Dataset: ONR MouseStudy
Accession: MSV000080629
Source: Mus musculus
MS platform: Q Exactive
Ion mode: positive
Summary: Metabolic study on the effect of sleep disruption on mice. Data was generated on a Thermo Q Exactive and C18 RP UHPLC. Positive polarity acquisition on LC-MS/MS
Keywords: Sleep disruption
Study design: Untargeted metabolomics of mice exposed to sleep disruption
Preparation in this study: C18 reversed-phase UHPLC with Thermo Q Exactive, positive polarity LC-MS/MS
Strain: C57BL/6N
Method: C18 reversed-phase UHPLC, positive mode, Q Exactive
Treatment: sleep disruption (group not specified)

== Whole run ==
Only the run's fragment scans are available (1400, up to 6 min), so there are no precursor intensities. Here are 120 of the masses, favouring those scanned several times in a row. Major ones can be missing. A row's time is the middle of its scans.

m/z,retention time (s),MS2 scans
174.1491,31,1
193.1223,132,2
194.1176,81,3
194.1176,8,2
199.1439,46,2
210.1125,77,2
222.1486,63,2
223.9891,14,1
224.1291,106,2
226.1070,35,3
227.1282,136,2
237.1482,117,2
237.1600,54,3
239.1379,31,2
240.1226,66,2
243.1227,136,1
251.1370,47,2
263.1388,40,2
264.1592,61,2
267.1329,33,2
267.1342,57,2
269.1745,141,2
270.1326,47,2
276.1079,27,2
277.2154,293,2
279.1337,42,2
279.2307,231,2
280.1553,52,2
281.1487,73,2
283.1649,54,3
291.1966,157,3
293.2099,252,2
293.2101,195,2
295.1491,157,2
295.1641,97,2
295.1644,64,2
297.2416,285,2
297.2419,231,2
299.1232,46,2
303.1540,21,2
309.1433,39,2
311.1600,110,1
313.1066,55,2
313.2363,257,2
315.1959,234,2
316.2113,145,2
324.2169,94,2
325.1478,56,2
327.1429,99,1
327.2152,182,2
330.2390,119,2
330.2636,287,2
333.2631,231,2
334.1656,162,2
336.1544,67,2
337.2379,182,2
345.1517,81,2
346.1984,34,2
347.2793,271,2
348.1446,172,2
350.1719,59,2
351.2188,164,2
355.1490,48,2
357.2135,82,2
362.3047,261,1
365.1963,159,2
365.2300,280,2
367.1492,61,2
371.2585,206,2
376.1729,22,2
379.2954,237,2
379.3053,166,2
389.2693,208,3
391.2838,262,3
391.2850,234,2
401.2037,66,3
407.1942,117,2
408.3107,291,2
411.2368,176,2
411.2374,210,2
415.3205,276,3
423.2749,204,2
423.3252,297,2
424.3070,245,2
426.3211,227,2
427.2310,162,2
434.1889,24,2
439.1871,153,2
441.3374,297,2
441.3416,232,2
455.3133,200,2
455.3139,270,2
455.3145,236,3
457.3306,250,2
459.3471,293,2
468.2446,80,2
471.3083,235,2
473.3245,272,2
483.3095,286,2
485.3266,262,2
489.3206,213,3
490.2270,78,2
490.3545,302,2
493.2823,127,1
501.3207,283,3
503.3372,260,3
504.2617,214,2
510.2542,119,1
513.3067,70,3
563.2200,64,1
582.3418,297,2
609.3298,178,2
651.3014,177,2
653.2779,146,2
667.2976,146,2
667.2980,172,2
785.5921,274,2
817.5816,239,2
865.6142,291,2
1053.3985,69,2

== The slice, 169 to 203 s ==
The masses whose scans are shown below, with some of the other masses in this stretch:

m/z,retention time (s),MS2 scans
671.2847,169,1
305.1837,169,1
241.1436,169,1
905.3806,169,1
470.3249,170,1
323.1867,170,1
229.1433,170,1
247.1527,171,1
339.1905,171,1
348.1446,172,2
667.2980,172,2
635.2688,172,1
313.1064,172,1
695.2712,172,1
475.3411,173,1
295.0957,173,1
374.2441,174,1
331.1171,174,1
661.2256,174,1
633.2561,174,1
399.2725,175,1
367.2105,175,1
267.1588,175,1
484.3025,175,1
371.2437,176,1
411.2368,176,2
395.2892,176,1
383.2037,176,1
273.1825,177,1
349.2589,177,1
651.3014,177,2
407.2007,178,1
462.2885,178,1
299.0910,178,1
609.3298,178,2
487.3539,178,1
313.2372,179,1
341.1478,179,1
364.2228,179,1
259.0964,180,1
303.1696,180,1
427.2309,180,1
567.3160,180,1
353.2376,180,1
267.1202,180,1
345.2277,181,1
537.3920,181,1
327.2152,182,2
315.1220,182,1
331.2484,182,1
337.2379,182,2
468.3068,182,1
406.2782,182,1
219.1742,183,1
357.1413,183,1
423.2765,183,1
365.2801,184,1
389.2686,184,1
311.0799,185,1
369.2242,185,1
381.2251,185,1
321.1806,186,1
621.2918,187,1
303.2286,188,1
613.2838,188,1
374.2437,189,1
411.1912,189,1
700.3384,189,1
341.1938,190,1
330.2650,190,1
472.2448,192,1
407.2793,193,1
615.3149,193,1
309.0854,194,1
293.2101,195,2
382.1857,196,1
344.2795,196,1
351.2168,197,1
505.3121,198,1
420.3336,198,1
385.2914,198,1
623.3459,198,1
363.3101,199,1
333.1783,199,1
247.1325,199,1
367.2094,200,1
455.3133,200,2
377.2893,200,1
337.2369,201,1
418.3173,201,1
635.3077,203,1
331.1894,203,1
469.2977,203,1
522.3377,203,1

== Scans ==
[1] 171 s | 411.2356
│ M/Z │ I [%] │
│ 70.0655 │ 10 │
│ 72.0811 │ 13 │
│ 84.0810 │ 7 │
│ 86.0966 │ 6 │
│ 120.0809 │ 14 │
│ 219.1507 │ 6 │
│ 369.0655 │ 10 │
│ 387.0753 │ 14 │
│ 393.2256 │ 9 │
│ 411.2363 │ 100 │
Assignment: Mass differences fit H2O to 393.2256. Low-mass fragments fit 120.0809 C8H10N+, 86.0966 C5H12N+, 84.0810 C5H10N+, 72.0811 C4H10N+, 70.0655 C4H8N+. Possible markers: 120.0809 (phenylalanine immonium), 86.0966 (leucine or isoleucine immonium), 84.0810 (lysine or pipecolate immonium). No confident formula. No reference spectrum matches.

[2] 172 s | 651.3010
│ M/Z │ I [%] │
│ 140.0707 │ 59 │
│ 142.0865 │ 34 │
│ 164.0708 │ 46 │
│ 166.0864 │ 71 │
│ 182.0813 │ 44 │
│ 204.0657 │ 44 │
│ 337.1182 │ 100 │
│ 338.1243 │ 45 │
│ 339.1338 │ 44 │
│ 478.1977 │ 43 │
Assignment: Assigned product ions: 337.1182 C19H17N2O4+, 166.0864 C9H12NO2+, 140.0707 C7H10NO2+. Ion C34H43N4O9+, likely [M+H]+ of C34H42N4O9; structure open.

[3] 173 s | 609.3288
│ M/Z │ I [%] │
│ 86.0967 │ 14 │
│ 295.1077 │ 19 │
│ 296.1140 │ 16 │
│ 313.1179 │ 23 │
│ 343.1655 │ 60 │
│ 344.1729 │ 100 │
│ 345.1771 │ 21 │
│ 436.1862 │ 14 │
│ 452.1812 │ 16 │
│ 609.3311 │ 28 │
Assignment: Ion C33H45N4O7+, likely [M+H]+ of C33H44N4O7; structure open. Likely class: Tetrapyrroles and derivatives. A better scan would help confirm this.

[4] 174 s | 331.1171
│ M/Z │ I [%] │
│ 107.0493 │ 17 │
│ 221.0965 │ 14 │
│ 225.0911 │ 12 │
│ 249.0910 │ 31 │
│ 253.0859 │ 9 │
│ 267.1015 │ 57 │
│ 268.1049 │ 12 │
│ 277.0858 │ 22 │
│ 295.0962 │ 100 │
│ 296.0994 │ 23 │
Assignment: Mass differences fit 2 H2O to 295.0962, 3 H2O to 277.0858, CH2O2 + H2O to 267.1015. Peaks explained: 295.0962 C18H15O4+, 267.1015 C17H15O3+. Ion C18H19O6+, likely [M+H]+ of C18H18O6; structure open.
Chance of each structure for C18H18O6 [M+H]+: O=C(O)CCc1ccc(O)c(-c2cc(CCC(=O)O)ccc2O)c1 (0.26); O=C(O)CCc1ccc(Oc2cc(CCC(=O)O)ccc2O)cc1 (0.08); other (0.66)

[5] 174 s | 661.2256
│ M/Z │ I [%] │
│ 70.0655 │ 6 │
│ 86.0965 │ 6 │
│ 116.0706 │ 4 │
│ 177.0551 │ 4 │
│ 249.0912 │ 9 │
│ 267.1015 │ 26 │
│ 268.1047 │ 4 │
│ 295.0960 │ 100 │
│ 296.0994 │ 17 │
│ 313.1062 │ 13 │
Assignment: Elutes with scan 4, and together they fit one molecule, C18H18O6, as [M+H]+ there and [2M+H]+ here. That would make the ion C36H37O12+.

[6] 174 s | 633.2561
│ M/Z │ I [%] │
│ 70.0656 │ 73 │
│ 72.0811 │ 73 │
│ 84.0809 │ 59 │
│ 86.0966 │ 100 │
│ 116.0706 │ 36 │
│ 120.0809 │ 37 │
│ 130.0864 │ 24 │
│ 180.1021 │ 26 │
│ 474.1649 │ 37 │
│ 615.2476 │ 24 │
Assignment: Mass differences fit H2O to 615.2476. Fragments: 86.0966 C5H12N+, 84.0809 C5H10N+, 72.0811 C4H10N+, 70.0656 C4H8N+. Ion C33H37N4O9+, likely [M+H]+ of C33H36N4O9; structure open.

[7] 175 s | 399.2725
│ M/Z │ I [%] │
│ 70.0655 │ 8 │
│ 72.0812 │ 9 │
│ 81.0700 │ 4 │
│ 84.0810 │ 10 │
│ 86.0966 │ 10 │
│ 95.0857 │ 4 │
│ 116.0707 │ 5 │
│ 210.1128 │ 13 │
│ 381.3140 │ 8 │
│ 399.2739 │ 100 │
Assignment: Low-mass fragments fit 116.0707 C5H10NO2+, 86.0966 C5H12N+, 84.0810 C5H10N+, 72.0812 C4H10N+, 70.0655 C4H8N+. Possible markers: 86.0966 (leucine or isoleucine immonium), 84.0810 (lysine or pipecolate immonium), 70.0655 (proline immonium). No confident formula. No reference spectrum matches.

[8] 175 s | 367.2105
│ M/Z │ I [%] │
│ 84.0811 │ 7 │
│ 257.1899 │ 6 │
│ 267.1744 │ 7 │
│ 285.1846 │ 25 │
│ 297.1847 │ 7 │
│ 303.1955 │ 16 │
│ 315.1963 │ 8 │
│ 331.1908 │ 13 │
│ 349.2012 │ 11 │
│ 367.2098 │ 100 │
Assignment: Mass differences fit H2O to 349.2012, 2 H2O to 331.1908, CH2O2 + H2O to 303.1955. Low-mass fragments fit 84.0811 C5H10N+. Possible markers: 84.0811 (lysine or pipecolate immonium). No confident formula. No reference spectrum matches.

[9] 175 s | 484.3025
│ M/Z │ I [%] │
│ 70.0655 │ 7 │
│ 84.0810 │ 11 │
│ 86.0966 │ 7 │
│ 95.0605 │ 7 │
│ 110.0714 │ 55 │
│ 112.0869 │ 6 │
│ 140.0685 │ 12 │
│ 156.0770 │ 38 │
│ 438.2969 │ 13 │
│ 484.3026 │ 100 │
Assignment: Mass differences fit CH2O2 to 438.2969. Ion C24H42N3O7+, likely [M+H]+ of C24H41N3O7; structure open. Likely class: Carboxylic acids and derivatives. A better scan would help confirm this.

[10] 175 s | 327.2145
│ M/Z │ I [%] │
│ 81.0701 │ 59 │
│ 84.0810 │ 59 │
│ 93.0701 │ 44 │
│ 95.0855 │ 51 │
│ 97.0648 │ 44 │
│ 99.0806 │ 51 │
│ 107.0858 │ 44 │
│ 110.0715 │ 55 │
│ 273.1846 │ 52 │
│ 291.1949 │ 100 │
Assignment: Mass differences fit 2 H2O to 291.1949, 3 H2O to 273.1846. Low-mass fragments fit 107.0858 C8H11+, 95.0855 C7H11+, 93.0701 C7H9+, 84.0810 C5H10N+, 81.0701 C6H9+. Possible markers: 84.0810 (lysine or pipecolate immonium). No confident formula. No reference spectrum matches.

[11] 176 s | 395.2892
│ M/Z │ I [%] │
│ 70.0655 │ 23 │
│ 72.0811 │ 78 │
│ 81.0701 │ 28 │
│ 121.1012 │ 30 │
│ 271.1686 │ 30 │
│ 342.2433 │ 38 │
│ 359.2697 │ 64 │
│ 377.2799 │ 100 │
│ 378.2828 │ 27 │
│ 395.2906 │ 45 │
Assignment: Mass differences fit H2O to 377.2799, 2 H2O to 359.2697. Fragments: 377.2799 C22H37N2O3+, 359.2697 C22H35N2O2+, 342.2433 C22H32NO2+, 72.0811 C4H10N+. Ion C22H39N2O4+, likely [M+H]+ of C22H38N2O4; structure open.

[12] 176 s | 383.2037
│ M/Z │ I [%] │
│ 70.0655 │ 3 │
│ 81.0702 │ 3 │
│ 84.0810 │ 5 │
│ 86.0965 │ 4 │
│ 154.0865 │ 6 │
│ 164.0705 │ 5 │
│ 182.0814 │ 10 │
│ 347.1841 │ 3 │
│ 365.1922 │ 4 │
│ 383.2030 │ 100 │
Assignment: Mass differences fit H2O to 365.1922, 2 H2O to 347.1841. Low-mass fragments fit 86.0965 C5H12N+, 84.0810 C5H10N+, 81.0702 C6H9+, 70.0655 C4H8N+. Possible markers: 86.0965 (leucine or isoleucine immonium), 84.0810 (lysine or pipecolate immonium), 70.0655 (proline immonium). No confident formula. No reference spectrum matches.

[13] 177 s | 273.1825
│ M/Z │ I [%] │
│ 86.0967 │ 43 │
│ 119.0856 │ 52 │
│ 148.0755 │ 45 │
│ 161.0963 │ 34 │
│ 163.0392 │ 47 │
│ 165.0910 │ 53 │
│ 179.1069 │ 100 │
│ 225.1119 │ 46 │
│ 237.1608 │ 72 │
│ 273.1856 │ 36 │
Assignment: Mass differences fit 2 H2O to 237.1608. Best ion formula, uncertain: C13H25N2O4+. A better scan would help confirm this.

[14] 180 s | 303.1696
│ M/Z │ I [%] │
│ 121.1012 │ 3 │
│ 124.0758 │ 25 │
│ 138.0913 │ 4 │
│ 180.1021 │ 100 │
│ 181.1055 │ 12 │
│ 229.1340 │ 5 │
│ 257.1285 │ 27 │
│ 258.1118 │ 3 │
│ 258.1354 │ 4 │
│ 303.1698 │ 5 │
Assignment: Mass differences fit C2H6O to 257.1285. Best ion formula, uncertain: C17H23N2O3+. A better scan would help confirm this.

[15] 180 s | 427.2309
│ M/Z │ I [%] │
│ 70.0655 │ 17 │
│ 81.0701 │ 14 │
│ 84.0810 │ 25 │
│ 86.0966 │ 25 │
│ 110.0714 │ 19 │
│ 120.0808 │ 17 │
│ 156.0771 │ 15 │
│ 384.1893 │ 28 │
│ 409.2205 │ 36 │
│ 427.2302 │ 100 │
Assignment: Mass differences fit H2O to 409.2205. Low-mass fragments fit 120.0808 C8H10N+, 86.0966 C5H12N+, 84.0810 C5H10N+, 81.0701 C6H9+, 70.0655 C4H8N+. Possible markers: 120.0808 (phenylalanine immonium), 86.0966 (leucine or isoleucine immonium), 84.0810 (lysine or pipecolate immonium). No confident formula. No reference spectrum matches.

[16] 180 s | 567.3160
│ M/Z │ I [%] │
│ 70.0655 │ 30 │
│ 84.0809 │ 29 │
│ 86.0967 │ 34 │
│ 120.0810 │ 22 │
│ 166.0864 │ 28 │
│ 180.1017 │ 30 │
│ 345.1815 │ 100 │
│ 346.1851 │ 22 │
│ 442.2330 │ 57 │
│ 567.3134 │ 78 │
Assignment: Best ion formula, uncertain: C29H44N4NaO6+. Another ion of the same compound would help confirm this.

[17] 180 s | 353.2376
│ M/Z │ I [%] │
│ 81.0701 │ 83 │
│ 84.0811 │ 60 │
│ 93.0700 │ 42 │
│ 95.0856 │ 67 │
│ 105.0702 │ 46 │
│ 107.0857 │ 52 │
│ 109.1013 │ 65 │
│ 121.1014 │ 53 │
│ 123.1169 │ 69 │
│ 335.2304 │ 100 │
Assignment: Low-mass fragments fit 123.1169 C9H15+, 109.1013 C8H13+, 95.0856 C7H11+, 84.0811 C5H10N+, 81.0701 C6H9+. Possible markers: 84.0811 (lysine or pipecolate immonium). Candidate ion formulas, none certain: C14H33N4O6+ 0.34. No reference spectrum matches.

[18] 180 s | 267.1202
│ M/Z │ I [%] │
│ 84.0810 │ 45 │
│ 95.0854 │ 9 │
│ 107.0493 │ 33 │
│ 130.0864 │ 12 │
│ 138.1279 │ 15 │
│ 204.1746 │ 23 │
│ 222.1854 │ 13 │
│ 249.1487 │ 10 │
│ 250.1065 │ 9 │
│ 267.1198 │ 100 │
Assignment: Low-mass fragments fit 95.0854 C7H11+, 84.0810 C5H10N+. Possible markers: 84.0810 (lysine or pipecolate immonium). No confident formula. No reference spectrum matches.

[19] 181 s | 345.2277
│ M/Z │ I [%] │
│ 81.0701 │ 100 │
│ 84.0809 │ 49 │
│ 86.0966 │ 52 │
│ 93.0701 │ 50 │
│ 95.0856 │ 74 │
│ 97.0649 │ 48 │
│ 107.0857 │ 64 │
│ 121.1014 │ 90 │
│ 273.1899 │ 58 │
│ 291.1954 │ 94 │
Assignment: Mass differences fit 3 H2O to 291.1954. Low-mass fragments fit 107.0857 C8H11+, 95.0856 C7H11+, 93.0701 C7H9+, 86.0966 C5H12N+, 81.0701 C6H9+. Possible markers: 86.0966 (leucine or isoleucine immonium). No confident formula. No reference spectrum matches.

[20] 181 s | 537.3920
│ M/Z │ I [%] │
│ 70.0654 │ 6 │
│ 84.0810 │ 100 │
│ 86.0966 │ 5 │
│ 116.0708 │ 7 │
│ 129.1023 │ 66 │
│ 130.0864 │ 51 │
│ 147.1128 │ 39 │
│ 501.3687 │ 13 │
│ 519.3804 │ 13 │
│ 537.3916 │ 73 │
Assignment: Fragment formulas: 130.0864 C6H12NO2+, 129.1023 C6H13N2O+, 84.0810 C5H10N+. Ion C30H53N2O6+, likely [M+H]+ of C30H52N2O6; structure open. Likely class: Steroids and steroid derivatives.
Chance of each structure for C30H52N2O6 [M+H]+: Lys-bMCA, CC(CCC(=O)NC(CCCCN)C(=O)O)C1CCC2C3C(O)C(O)C4CC(O)CCC4(C)C3CCC12C (in silico) (0.07); Lys-CA, CC(CCC(=O)NC(CCCCN)C(=O)O)C1CCC2C3C(O)CC4CC(O)CCC4(C)C3CC(O)C12C (0.05); other (0.88)

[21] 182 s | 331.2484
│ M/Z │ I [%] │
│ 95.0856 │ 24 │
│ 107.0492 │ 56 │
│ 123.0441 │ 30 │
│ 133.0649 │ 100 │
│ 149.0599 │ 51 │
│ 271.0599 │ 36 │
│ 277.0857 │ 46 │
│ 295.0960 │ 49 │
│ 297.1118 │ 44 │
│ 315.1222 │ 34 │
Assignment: Best ion formula, uncertain: C18H35O5+.

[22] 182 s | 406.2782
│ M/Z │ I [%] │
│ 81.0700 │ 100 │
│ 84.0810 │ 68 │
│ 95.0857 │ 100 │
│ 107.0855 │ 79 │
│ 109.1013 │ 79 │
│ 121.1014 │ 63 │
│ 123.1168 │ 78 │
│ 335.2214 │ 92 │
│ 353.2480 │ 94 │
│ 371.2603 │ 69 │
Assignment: Best ion formula, uncertain: C20H40NO7+. A better scan would help confirm this.

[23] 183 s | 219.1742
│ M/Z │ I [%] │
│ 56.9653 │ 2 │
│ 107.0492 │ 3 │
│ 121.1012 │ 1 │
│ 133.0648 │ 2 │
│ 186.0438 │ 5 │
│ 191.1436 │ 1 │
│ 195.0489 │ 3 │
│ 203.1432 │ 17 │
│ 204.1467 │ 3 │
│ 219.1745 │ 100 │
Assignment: Assigned ions: 203.1432 C14H19O+, 191.1436 C13H19O+, 133.0648 C9H9O+, 107.0492 C7H7O+. Best ion formula, uncertain: C15H23O+.
Chance of each structure for C15H22O [M+H]+: 3,5-Di-tert-butylbenzaldehyde, CC(C)(C)c1cc(C=O)cc(C(C)(C)C)c1 (0.38); other (0.62)

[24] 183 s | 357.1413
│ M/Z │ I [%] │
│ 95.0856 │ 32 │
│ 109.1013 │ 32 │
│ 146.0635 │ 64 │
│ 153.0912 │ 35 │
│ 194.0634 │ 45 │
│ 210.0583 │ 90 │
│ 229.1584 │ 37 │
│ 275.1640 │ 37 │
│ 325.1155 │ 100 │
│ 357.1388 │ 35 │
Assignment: Mass differences fit CH4O to 325.1155. Ion C17H22N2NaO5+, likely [M+Na]+ of C17H22N2O5; structure open. Another ion of the same compound would help confirm this.

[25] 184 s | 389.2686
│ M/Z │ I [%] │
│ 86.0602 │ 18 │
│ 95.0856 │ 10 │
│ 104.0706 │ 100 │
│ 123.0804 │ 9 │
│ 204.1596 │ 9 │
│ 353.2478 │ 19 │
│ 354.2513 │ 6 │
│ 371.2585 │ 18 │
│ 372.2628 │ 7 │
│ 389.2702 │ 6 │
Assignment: Mass differences fit H2O to 371.2585, 2 H2O to 353.2478. Peaks explained: 371.2585 C24H35O3+, 353.2478 C24H33O2+, 123.0804 C8H11O+, 95.0856 C7H11+. Best ion formula, uncertain: C24H37O4+. Much of the strong signal is not assigned to this ion.

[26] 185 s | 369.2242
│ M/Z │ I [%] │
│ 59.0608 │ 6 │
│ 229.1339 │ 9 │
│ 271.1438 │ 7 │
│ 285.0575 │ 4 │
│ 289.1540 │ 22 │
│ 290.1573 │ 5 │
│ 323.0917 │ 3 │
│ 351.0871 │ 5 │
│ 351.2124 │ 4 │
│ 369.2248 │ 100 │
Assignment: Mass differences fit H2O to 351.2124. Low-mass fragments fit 59.0608 C2H7N2+. Candidate ion formulas, none certain: C16H29N6O4+ 0.14. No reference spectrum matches.

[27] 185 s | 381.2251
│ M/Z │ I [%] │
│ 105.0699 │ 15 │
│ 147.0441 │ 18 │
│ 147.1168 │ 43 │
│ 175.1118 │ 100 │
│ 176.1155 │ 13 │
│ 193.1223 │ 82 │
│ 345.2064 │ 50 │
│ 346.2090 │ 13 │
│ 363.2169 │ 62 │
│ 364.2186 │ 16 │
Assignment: Best ion formula, uncertain: C21H33O6+. A better scan would help confirm this.

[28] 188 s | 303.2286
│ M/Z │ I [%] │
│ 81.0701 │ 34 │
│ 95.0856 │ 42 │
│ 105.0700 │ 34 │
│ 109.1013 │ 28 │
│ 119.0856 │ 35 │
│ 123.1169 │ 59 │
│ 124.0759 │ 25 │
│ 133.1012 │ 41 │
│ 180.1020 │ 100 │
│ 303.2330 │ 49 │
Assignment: Low-mass fragments fit 123.1169 C9H15+, 109.1013 C8H13+, 95.0856 C7H11+, 81.0701 C6H9+. Candidate ion formulas, none certain: C15H31N2O4+ 0.10. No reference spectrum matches.

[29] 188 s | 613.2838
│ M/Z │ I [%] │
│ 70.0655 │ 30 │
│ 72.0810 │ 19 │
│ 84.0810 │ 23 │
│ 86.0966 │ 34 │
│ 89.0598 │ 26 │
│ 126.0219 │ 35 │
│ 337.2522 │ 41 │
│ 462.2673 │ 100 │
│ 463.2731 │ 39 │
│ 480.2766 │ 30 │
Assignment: Fragment formulas: 462.2673 C22H40NO9+, 126.0219 C2H8NO3S+, 86.0966 C5H12N+, 70.0655 C4H8N+. Best ion formula, uncertain: C26H49N2O10S2+.
Chance of each structure for C26H45NO10S2 [M+NH4]+: 3-Sulfocholyltaurine, CC(CCC(=O)NCCS(=O)(=O)O)C1CCC2C3C(O)CC4CC(OS(=O)(=O)O)CCC4(C)C3CC(O)C12C (0.12); other (0.88)

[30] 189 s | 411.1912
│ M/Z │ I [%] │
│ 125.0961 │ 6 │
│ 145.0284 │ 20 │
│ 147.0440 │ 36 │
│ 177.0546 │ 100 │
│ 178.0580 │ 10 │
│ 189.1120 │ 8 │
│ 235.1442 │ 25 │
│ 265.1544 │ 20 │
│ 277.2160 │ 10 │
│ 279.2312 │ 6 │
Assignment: Fragments: 235.1442 C13H19N2O2+, 177.0546 C10H9O3+, 147.0440 C9H7O2+. Likely COc1cc(C=CC(=O)NCCCCNC(=O)C=Cc2ccc(O)cc2)ccc1O (C23H26N2O5, [M+H]+). Likely class: Cinnamic acids and derivatives.
Chance of each structure for C23H26N2O5 [M+H]+: COc1cc(C=CC(=O)NCCCCNC(=O)C=Cc2ccc(O)cc2)ccc1O (0.71); Coumaroyl feruloylputrescine, COc1cc(C=CC(=O)N(CCCCN)C(=O)C=Cc2ccc(O)cc2)ccc1O (0.04); other (0.25)

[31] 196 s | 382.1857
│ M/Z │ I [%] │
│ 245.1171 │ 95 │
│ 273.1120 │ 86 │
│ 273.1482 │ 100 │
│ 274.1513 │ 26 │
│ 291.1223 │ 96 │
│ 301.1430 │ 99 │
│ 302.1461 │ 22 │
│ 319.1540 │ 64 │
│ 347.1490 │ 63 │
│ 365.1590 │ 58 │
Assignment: Assigned ions: 301.1430 C18H21O4+, 273.1482 C17H21O3+. Ion C19H28NO7+, likely [M+NH4]+ of C19H24O7; structure open.

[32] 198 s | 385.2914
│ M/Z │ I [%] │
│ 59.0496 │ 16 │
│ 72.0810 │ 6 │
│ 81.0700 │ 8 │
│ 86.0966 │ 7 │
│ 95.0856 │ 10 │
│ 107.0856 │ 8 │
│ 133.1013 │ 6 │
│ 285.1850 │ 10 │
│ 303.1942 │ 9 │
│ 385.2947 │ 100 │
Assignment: Low-mass fragments fit 107.0856 C8H11+, 95.0856 C7H11+, 86.0966 C5H12N+, 81.0700 C6H9+, 59.0496 C3H7O+. Possible markers: 86.0966 (leucine or isoleucine immonium). No confident formula. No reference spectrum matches.

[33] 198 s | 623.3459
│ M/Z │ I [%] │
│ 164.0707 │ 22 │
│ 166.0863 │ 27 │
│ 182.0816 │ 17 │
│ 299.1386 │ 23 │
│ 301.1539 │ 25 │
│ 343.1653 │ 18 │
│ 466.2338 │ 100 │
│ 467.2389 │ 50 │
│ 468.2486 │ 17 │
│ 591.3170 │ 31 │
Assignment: Best ion formula, uncertain: C34H47N4O7+. A better scan would help confirm this.

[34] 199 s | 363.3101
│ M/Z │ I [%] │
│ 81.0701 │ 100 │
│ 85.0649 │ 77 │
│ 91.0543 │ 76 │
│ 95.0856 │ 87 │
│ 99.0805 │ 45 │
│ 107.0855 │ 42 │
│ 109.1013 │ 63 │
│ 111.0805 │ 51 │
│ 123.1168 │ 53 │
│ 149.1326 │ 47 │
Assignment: Low-mass fragments fit 123.1168 C9H15+, 109.1013 C8H13+, 95.0856 C7H11+, 91.0543 C7H7+, 81.0701 C6H9+. Possible markers: 91.0543 (benzyl or tropylium). No confident formula. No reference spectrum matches.

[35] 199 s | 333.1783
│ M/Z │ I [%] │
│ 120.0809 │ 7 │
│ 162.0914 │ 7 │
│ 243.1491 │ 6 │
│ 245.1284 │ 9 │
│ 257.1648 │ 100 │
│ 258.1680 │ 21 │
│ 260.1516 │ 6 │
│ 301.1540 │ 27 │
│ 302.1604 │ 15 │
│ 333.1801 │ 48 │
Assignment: Fragments: 301.1540 C17H21N2O3+, 257.1648 C16H21N2O+, 245.1284 C14H17N2O2+, 243.1491 C15H19N2O+, 162.0914 C10H12NO+, 120.0809 C8H10N+. Ion C18H25N2O4+, likely [M+H]+ of C18H24N2O4; structure open.

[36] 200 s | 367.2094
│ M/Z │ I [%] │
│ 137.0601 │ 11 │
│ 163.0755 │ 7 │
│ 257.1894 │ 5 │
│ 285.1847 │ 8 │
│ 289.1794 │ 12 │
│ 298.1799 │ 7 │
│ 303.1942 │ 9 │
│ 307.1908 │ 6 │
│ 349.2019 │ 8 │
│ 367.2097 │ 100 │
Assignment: Mass differences fit CH2O2 + H2O to 303.1942. No confident formula. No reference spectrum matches.

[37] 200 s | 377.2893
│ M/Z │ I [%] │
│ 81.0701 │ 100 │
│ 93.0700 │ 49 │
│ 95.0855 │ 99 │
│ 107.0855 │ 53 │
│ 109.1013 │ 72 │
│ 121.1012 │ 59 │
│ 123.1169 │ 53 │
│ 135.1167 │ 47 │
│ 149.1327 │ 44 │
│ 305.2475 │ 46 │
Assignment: Low-mass fragments fit 123.1169 C9H15+, 109.1013 C8H13+, 107.0855 C8H11+, 95.0855 C7H11+, 81.0701 C6H9+. No confident formula. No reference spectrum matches.

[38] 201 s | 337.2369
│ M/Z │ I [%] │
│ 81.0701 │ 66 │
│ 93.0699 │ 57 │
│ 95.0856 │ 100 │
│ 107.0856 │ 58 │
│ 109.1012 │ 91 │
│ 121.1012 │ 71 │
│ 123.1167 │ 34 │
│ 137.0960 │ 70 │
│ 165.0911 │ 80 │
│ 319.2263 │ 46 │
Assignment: Mass differences fit H2O to 319.2263. Low-mass fragments fit 109.1012 C8H13+, 107.0856 C8H11+, 95.0856 C7H11+, 93.0699 C7H9+, 81.0701 C6H9+. No confident formula. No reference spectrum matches.

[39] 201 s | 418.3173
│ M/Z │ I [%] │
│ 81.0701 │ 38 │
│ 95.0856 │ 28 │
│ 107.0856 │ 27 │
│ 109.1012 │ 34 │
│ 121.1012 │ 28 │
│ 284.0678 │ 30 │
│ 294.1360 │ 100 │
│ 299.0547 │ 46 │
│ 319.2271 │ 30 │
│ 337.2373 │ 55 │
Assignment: Low-mass fragments fit 109.1012 C8H13+, 107.0856 C8H11+, 95.0856 C7H11+, 81.0701 C6H9+. No confident formula. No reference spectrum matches.

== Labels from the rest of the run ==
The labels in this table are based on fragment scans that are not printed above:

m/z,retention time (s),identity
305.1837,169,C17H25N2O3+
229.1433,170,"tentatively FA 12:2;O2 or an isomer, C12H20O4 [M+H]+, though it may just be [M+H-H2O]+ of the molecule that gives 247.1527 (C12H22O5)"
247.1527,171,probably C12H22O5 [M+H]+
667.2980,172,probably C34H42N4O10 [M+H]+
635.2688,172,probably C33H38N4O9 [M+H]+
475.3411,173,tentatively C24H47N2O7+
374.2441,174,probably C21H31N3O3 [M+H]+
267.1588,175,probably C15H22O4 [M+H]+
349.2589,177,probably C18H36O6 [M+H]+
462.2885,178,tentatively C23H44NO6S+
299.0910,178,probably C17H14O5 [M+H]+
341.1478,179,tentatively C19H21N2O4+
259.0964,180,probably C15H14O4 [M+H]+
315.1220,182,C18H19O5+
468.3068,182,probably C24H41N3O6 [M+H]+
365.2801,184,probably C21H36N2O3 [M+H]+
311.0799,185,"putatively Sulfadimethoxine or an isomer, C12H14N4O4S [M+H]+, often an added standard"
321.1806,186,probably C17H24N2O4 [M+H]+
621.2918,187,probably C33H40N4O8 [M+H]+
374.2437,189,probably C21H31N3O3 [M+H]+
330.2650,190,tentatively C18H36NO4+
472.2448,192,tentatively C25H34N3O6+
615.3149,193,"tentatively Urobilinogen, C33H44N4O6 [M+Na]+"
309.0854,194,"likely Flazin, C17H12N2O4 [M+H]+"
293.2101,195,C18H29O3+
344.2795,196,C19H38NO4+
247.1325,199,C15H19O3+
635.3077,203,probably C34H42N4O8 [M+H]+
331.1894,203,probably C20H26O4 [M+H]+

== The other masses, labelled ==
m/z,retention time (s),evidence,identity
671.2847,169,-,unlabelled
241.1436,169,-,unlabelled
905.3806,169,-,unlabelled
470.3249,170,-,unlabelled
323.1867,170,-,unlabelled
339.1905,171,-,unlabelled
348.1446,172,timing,probably [M+NH4]+ of the molecule that gives 331.1171 (C18H18O6)
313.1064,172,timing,probably [M+H-H2O]+ of the molecule that gives 331.1171 (C18H18O6)
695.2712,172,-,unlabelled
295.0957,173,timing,probably [M+H-2H2O]+ of the molecule that gives 331.1171 (C18H18O6)
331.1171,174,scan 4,probably C18H18O6 [M+H]+
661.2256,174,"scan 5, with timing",probably [2M+H]+ of the molecule that gives 331.1171 (C18H18O6)
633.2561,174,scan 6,probably C33H36N4O9 [M+H]+
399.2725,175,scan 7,unlabelled
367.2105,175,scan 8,unlabelled
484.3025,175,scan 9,probably C24H41N3O7 [M+H]+
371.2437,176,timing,probably [M+Na]+ of the molecule that gives 349.2589 (C18H36O6)
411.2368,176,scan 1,unlabelled
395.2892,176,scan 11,probably C22H38N2O4 [M+H]+
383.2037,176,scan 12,unlabelled
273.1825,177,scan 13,tentatively C13H25N2O4+
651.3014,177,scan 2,probably C34H42N4O9 [M+H]+
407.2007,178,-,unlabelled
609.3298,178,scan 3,probably C33H44N4O7 [M+H]+
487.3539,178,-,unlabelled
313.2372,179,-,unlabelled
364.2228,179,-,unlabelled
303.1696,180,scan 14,tentatively C17H23N2O3+
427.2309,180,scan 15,unlabelled
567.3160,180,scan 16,tentatively C29H44N4NaO6+
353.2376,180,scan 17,unlabelled
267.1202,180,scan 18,unlabelled
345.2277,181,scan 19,unlabelled
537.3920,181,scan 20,probably C30H52N2O6 [M+H]+
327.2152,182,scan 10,unlabelled
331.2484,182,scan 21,tentatively C18H35O5+
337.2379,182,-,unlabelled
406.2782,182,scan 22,tentatively C20H40NO7+
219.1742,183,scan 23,tentatively C15H23O+
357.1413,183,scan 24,probably C17H22N2O5 [M+Na]+
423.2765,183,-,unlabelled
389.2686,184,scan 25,tentatively C24H37O4+ (the spectrum may be mixed)
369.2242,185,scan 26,unlabelled
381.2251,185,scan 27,tentatively C21H33O6+
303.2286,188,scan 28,unlabelled
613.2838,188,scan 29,tentatively C26H49N2O10S2+
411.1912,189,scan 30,"likely COc1cc(C=CC(=O)NCCCCNC(=O)C=Cc2ccc(O)cc2)ccc1O, C23H26N2O5 [M+H]+"
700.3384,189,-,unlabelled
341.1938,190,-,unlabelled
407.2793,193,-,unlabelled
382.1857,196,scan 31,probably C19H24O7 [M+NH4]+
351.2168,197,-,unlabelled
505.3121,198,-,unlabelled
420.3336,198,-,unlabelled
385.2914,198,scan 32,unlabelled
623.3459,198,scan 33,tentatively C34H47N4O7+
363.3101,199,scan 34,unlabelled
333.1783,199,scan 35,probably C18H24N2O4 [M+H]+
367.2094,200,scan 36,unlabelled
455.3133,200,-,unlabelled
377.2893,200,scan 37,unlabelled
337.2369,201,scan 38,unlabelled
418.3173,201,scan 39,unlabelled
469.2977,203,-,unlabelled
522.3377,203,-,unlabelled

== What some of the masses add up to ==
- At 174 s, 5 masses probably come from one molecule, C18H18O6: 331.1171 [M+H]+, 348.1446 [M+NH4]+, 313.1064 [M+H-H2O]+, 295.0957 [M+H-2H2O]+ and 661.2256 [2M+H]+.
- At 177 s, 2 masses probably come from one molecule, C18H36O6: 349.2589 [M+H]+ and 371.2437 [M+Na]+.